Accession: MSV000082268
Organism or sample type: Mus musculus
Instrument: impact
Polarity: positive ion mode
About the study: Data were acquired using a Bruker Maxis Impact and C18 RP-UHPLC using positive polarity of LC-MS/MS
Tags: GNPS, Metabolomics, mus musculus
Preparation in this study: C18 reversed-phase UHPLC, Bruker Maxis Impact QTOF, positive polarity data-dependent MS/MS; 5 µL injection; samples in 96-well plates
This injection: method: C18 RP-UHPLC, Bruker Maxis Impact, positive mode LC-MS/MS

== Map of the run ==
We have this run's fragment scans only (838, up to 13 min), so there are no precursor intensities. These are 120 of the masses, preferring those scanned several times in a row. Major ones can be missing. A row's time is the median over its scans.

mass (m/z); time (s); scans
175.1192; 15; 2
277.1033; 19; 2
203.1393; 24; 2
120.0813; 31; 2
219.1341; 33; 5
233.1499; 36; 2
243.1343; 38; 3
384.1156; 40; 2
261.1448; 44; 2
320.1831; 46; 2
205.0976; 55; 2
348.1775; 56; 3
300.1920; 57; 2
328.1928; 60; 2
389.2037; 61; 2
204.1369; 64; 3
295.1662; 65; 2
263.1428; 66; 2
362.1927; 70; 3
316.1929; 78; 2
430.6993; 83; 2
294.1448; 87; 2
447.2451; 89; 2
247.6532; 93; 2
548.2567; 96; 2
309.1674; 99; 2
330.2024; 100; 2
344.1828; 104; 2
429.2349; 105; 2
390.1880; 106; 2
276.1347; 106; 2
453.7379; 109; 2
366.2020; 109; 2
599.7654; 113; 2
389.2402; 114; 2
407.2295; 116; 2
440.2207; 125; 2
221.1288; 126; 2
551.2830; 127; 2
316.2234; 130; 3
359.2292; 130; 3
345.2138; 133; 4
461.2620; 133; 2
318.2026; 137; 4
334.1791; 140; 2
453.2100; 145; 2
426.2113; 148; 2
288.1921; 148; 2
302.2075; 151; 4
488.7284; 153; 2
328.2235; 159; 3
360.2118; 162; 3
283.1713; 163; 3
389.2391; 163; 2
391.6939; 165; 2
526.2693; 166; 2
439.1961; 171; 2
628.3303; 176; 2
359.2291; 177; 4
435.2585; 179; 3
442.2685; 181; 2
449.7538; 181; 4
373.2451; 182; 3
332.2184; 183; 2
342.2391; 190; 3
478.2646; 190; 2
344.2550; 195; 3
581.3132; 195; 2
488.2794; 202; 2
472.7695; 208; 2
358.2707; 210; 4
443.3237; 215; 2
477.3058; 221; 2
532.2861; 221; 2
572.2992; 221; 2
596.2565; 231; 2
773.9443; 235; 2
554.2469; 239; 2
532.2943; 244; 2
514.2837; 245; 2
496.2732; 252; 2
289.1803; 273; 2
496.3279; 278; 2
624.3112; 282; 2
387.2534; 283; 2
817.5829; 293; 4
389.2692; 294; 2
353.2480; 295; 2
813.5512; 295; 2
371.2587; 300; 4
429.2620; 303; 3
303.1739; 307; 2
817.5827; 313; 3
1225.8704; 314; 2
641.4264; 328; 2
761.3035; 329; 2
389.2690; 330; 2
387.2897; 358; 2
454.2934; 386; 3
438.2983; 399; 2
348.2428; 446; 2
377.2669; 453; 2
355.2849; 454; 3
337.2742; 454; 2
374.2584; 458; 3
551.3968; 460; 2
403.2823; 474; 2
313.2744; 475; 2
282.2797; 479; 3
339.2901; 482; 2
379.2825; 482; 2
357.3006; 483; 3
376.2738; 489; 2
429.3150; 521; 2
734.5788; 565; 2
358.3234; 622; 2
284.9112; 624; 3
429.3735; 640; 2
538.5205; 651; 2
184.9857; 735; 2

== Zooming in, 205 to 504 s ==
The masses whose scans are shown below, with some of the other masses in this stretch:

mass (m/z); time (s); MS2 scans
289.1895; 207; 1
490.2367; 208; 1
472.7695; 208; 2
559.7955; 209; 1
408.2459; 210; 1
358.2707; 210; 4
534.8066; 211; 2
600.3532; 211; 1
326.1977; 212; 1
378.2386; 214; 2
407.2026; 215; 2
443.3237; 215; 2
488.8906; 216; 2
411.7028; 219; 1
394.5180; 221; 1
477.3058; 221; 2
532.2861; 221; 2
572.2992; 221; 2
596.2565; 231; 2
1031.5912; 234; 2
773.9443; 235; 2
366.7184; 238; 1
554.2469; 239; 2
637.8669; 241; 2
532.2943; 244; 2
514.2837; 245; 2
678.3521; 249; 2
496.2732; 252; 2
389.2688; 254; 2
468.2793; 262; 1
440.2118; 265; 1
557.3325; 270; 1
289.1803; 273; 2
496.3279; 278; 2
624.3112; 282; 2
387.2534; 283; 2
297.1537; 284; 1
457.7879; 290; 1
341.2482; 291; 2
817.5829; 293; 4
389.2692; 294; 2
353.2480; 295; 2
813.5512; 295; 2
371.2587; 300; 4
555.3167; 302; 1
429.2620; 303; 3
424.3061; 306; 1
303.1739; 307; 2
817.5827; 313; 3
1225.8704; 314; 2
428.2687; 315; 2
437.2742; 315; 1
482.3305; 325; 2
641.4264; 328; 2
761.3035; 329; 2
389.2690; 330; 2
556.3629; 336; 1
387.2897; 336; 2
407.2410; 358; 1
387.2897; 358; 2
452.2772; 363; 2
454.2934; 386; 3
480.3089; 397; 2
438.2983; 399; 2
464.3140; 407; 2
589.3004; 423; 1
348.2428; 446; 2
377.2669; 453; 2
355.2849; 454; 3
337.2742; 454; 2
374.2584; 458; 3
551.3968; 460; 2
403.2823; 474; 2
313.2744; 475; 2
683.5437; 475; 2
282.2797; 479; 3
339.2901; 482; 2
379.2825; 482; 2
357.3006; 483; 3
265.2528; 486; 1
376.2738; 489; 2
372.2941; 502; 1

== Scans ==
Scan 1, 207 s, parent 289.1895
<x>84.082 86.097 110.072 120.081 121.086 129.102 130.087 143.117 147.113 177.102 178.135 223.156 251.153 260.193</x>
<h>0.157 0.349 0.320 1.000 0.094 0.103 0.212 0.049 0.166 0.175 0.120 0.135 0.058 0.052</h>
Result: Low-mass fragments fit 147.113 C6H15N2O2+, 130.087 C6H12NO2+, 110.072 C5H8N3+, 86.097 C5H12N+. No confident formula. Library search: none.

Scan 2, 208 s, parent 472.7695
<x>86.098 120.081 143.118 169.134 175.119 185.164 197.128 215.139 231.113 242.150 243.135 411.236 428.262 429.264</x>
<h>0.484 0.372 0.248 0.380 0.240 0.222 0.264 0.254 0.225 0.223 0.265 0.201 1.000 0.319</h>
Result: Low-mass fragments fit 169.134 C9H17N2O+, 143.118 C7H15N2O+. No confident formula. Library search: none.

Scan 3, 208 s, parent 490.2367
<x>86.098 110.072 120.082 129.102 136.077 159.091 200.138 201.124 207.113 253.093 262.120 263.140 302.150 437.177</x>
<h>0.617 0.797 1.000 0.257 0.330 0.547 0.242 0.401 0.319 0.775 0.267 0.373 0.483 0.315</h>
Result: No confident formula. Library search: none.

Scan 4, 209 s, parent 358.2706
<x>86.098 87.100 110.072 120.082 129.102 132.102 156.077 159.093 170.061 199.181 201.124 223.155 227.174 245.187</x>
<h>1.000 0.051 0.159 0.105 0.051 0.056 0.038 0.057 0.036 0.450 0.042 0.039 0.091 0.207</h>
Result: The ion is C18H36N3O4+. Much of the strong signal is not assigned to this ion.

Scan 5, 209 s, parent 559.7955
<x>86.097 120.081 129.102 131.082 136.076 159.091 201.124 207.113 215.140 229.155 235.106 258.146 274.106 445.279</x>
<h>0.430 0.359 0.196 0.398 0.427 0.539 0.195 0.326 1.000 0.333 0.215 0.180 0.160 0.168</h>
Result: Low-mass fragments fit 131.082 C5H11N2O2+. No confident formula. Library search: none.

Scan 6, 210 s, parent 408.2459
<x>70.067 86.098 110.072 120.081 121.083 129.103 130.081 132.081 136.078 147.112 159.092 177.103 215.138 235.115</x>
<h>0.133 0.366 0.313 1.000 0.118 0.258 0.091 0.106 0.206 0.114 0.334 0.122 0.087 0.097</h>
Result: Low-mass fragments fit 159.092 C10H11N2+, 132.081 C9H10N+, 110.072 C5H8N3+. No confident formula. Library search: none.

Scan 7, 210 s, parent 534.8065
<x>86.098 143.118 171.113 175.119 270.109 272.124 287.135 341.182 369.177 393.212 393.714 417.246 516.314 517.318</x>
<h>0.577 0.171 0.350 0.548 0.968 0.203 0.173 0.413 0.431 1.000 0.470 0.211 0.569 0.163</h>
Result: Low-mass fragments fit 171.113 C8H15N2O2+, 143.118 C7H15N2O+. No confident formula. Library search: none.

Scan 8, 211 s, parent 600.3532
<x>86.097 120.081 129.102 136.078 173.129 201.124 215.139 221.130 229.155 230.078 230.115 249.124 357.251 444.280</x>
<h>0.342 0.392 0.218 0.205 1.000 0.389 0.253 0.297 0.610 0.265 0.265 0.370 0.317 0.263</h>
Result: Low-mass fragments fit 173.129 C8H17N2O2+. No confident formula. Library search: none.

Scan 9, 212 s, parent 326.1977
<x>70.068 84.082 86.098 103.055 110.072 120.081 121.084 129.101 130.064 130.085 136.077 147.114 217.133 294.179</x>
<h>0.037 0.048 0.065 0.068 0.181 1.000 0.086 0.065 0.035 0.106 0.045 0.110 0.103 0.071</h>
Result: Low-mass fragments fit 147.114 C6H15N2O2+. Ranked ion formulas (unconfirmed): C18H24N5O+, score 0.31; C17H28NO5+, score 0.10. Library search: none.

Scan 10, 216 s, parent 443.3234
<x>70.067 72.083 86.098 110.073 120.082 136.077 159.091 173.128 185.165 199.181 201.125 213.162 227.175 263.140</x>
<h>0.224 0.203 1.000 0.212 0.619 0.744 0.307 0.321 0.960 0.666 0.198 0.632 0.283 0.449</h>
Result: Likely formula C22H42N4O5 ([M+H]+, ion C22H43N4O5+). Confidence 0.88.

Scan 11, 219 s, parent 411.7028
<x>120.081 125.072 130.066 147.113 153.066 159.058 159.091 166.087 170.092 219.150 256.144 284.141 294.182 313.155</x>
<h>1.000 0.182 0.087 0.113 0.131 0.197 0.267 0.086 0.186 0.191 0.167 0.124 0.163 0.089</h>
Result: Low-mass fragments fit 170.092 C7H12N3O2+, 159.091 C10H11N2+, 147.113 C6H15N2O2+, 130.066 C9H8N+, 125.072 C6H9N2O+. No confident formula. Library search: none.

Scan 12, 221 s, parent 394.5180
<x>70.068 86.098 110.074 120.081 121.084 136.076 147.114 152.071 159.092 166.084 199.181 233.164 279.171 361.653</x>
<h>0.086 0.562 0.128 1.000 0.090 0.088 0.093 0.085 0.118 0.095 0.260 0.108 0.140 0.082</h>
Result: Low-mass fragments fit 159.092 C10H11N2+, 152.071 C8H10NO2+, 147.114 C6H15N2O2+. No confident formula. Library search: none.

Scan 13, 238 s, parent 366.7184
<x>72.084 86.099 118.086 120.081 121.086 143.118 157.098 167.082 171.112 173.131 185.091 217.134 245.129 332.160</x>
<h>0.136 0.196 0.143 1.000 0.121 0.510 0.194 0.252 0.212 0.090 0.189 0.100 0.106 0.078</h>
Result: Low-mass fragments fit 157.098 C7H13N2O2+, 143.118 C7H15N2O+, 118.086 C5H12NO2+. No confident formula. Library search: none.

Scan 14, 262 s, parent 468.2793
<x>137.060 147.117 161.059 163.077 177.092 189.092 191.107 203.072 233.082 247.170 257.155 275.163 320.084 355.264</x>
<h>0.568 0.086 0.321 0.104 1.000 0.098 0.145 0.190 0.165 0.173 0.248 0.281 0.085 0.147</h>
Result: Low-mass fragments fit 147.117 C11H15+. No confident formula. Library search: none.

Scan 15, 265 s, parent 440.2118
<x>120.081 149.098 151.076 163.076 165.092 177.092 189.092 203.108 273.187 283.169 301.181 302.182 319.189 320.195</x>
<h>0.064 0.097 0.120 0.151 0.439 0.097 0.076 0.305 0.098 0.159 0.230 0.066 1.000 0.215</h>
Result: The ion is C22H34NO6S+.

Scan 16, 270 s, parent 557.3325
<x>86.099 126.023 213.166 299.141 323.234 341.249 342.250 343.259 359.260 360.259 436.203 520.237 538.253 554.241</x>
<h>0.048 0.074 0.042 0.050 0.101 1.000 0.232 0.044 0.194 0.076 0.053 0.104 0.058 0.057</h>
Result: Likely formula C29H48O10 ([M+H]+, ion C29H49O10+). Much of the strong signal is not assigned to this ion.

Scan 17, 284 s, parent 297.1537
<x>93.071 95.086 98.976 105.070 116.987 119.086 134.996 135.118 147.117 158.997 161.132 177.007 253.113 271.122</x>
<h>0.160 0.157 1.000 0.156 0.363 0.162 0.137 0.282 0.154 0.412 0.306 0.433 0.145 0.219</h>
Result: Low-mass fragments fit 147.117 C11H15+, 135.118 C10H15+, 119.086 C9H11+, 105.070 C8H9+, 93.071 C7H9+. No confident formula. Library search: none.

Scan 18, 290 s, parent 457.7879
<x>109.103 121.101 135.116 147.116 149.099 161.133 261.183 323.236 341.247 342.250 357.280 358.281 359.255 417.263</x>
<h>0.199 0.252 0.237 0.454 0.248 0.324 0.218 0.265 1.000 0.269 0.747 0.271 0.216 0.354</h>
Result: Low-mass fragments fit 161.133 C12H17+, 121.101 C9H13+. No confident formula. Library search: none.

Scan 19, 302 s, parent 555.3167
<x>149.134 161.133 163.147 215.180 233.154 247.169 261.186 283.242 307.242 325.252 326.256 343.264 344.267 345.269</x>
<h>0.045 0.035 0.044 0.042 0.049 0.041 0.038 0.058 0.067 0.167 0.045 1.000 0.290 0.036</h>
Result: [M+H]+ of C29H46O10: CC(CC(=O)O)C1CCC2C3C(O)CC4CC(OC5OC(C(=O)O)C(O)C(O)C5O)CCC4(C)C3CCC12C, or an isomer much like it. Confidence 0.91. Likely class: Steroids and steroid derivatives.
Structure candidates for C29H46O10 [M+H]+, most likely first:
CC(CC(=O)O)C1CCC2C3C(O)CC4CC(OC5OC(C(=O)O)C(O)C(O)C5O)CCC4(C)C3CCC12C, p=0.44
CC(CC(=O)OC1OC(C(=O)O)C(O)C(O)C1O)C1CCC2C3C(O)CC4CC(O)CCC4(C)C3CCC12C, p=0.06
CC(CC(=O)O)C1CCC2C3CCC4CC(OC5OC(C(=O)O)C(O)C(O)C5O)CCC4(C)C3CC(O)C12C (in silico), p=0.05
not listed, p=0.45

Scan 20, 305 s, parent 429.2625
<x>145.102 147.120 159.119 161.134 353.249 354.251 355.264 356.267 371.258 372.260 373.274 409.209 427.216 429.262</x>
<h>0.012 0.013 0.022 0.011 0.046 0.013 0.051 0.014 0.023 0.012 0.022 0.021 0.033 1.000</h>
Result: Likely formula C24H38O5 ([M+Na]+, ion C24H38NaO5+). Confidence 0.92. Likely class: Steroids and steroid derivatives.
Structure candidates for C24H38O5 [M+Na]+, most likely first:
CC(CCC(=O)O)C1CCC2C3C(=O)C(O)C4CC(O)CCC4(C)C3CCC12C, p=0.06
CC(CCC(=O)O)C1CCC2C3C(=CC(O)C12C)C1(C)CCC(O)CC1CC3O, p=0.05
not listed, p=0.89

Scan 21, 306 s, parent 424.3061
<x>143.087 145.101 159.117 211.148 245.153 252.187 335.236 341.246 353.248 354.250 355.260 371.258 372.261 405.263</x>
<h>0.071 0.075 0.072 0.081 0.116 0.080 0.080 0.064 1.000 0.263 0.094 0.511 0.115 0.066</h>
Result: Elutes with scan 20, and together they fit one molecule, C24H38O5, as [M+Na]+ there and [M+NH4]+ here. So this ion is probably C24H42NO5+.

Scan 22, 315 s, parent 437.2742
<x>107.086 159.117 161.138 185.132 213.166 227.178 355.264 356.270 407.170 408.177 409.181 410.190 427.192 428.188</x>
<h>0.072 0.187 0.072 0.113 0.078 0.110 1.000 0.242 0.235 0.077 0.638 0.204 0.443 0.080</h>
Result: Low-mass fragments fit 159.117 C12H15+, 107.086 C8H11+. No confident formula. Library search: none.

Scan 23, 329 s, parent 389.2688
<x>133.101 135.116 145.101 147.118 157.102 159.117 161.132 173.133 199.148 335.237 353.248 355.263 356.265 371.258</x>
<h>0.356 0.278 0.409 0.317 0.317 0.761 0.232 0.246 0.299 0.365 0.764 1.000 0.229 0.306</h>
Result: Precursor loses H2O to 371.258, 2 H2O to 353.248, 3 H2O to 335.237. The ion is C24H37O4+. Confidence 1.00.

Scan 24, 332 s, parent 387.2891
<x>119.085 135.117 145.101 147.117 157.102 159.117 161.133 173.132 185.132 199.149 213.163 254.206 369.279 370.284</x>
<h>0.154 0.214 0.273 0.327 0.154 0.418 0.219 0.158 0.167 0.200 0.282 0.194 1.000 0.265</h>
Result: The ion is C25H39O3+. Confidence 1.00.

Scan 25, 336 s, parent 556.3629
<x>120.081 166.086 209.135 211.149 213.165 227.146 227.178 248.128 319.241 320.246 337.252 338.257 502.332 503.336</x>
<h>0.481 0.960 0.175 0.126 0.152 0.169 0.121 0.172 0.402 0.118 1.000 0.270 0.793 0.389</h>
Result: Neutral formula C33H49NO6 ([M+H]+); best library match Phe-CA, SMILES C(CC(=O)NC(Cc1ccccc1)C(=O)O)C(C)C1CCC2C3C(O)CC4CC(O)CCC4(C)C3CC(O)C12C.

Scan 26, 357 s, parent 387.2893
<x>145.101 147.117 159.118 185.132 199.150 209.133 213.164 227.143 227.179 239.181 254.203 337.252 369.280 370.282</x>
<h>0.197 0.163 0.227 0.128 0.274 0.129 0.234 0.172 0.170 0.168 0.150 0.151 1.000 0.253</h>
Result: The ion is C25H39O3+. Confidence 1.00.

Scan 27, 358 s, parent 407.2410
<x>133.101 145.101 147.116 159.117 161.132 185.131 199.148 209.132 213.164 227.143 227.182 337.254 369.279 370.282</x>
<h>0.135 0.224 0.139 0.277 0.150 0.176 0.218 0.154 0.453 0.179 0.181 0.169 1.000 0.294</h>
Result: Low-mass fragments fit 159.117 C12H15+, 145.101 C11H13+. No confident formula. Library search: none.

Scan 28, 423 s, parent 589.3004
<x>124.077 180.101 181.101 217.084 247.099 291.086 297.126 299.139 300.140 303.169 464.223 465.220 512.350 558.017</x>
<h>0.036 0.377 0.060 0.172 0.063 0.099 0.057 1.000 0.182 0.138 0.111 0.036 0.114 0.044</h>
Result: [M+H]+ of C33H40N4O6; a weak lead is C=CC1=C(C)C(Cc2[nH]c(Cc3[nH]c(C=C4NC(=O)C(C)=C4CC)c(C)c3CCC(=O)O)c(CCC(=O)O)c2C)NC1=O or something close to it. Confidence 0.51. Likely class: Tetrapyrroles and derivatives.

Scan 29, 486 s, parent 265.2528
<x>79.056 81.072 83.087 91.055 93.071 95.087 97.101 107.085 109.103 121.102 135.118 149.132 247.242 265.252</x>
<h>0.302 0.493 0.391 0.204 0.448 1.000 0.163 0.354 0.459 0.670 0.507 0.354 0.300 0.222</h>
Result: Precursor loses H2O to 247.242. The ion is C18H33O+. A better scan would help confirm this. Confidence 0.98.

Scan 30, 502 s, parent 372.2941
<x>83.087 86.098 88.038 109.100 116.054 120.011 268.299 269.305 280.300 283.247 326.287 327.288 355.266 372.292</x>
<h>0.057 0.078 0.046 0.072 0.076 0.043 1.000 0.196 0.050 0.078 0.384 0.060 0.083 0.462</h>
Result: The ion is C21H42NO2S+.

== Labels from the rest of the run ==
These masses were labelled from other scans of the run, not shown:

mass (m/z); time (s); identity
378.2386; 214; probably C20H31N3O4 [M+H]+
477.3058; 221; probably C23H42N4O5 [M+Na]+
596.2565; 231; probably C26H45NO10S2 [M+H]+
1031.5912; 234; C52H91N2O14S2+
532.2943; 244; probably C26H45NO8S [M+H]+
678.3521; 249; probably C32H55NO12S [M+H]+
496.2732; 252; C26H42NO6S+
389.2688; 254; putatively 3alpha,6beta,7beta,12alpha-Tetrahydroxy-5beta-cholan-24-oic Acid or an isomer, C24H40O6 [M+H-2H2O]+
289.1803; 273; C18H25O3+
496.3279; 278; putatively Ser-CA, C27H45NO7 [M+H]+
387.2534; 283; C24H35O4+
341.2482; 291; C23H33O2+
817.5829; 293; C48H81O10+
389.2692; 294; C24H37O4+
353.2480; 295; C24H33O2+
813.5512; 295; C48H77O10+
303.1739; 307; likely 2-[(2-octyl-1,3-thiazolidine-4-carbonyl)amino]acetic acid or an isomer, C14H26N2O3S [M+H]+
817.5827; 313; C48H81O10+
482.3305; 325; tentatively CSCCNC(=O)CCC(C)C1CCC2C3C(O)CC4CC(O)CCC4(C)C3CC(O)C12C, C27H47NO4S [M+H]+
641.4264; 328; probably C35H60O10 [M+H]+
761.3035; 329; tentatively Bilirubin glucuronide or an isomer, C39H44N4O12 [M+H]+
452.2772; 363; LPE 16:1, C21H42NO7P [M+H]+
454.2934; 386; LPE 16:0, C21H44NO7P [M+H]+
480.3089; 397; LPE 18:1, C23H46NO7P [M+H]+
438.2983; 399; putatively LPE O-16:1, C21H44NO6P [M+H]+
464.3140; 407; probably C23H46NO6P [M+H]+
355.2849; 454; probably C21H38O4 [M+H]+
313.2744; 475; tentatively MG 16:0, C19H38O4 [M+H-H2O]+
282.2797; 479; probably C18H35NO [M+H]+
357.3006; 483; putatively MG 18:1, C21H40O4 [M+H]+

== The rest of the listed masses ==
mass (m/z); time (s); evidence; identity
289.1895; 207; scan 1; unassigned
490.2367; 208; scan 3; unassigned
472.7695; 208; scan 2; unassigned
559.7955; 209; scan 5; unassigned
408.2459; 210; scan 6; unassigned
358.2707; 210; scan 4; probably C18H36N3O4+ (the spectrum may be mixed)
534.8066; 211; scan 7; unassigned
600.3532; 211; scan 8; unassigned
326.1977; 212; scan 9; unassigned
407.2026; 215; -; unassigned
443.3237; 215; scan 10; probably C22H42N4O5 [M+H]+
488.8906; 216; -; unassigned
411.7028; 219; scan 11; unassigned
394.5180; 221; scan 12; unassigned
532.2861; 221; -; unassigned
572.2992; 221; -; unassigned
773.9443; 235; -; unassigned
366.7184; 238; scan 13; unassigned
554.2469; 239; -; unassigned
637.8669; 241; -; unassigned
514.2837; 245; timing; probably [M+H-H2O]+ of the molecule that gives 532.2943 (C26H45NO8S)
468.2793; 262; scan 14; unassigned
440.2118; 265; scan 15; probably C22H34NO6S+
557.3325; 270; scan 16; probably C29H48O10 [M+H]+ (the spectrum may be mixed)
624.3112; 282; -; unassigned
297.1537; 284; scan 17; unassigned
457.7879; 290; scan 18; unassigned
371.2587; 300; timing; probably [M+H-2H2O]+ of the molecule that gives 429.2620 (C24H38O5)
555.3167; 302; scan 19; CC(CC(=O)O)C1CCC2C3C(O)CC4CC(OC5OC(C(=O)O)C(O)C(O)C5O)CCC4(C)C3CCC12C or an isomer, C29H46O10 [M+H]+
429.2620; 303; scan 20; probably C24H38O5 [M+Na]+
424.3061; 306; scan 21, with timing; probably [M+NH4]+ of the molecule that gives 429.2620 (C24H38O5)
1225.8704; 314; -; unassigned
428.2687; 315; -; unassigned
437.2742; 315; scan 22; unassigned
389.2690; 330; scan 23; C24H37O4+
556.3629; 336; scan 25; putatively Phe-CA, C33H49NO6 [M+H]+
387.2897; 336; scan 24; C25H39O3+
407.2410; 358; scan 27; unassigned
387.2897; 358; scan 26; C25H39O3+
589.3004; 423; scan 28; tentatively C=CC1=C(C)C(Cc2[nH]c(Cc3[nH]c(C=C4NC(=O)C(C)=C4CC)c(C)c3CCC(=O)O)c(CCC(=O)O)c2C)NC1=O or an isomer, C33H40N4O6 [M+H]+
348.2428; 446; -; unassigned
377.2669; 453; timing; probably [M+Na]+ of the molecule that gives 355.2849 (C21H38O4)
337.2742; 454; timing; probably [M+H-H2O]+ of the molecule that gives 355.2849 (C21H38O4)
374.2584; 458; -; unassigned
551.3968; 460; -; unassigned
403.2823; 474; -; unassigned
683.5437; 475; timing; probably [2M+Na]+ of the molecule that gives 313.2744 (tentatively MG 16:0)
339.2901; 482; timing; probably [M+H-H2O]+ of the molecule that gives 357.3006 (putatively MG 18:1)
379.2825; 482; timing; probably [M+Na]+ of the molecule that gives 357.3006 (putatively MG 18:1)
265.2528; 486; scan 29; probably C18H33O+
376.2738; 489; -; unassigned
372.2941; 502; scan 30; probably C21H42NO2S+

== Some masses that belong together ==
- At 244 s, 2 masses probably come from one molecule, C26H45NO8S: 532.2943 [M+H]+ and 514.2837 [M+H-H2O]+.
- At 303 s, 3 masses probably come from one molecule, C24H38O5: 429.2620 [M+Na]+, 424.3061 [M+NH4]+ and 371.2587 [M+H-2H2O]+.
- At 454 s, 3 masses probably come from one molecule, C21H38O4: 355.2849 [M+H]+, 377.2669 [M+Na]+ and 337.2742 [M+H-H2O]+.
- At 475 s, 2 masses probably come from one molecule, tentatively MG 16:0 (C19H38O4): 313.2744 [M+H-H2O]+ and 683.5437 [2M+Na]+.
- At 483 s, 3 masses probably come from one molecule, putatively MG 18:1 (C21H40O4): 357.3006 [M+H]+, 379.2825 [M+Na]+ and 339.2901 [M+H-H2O]+.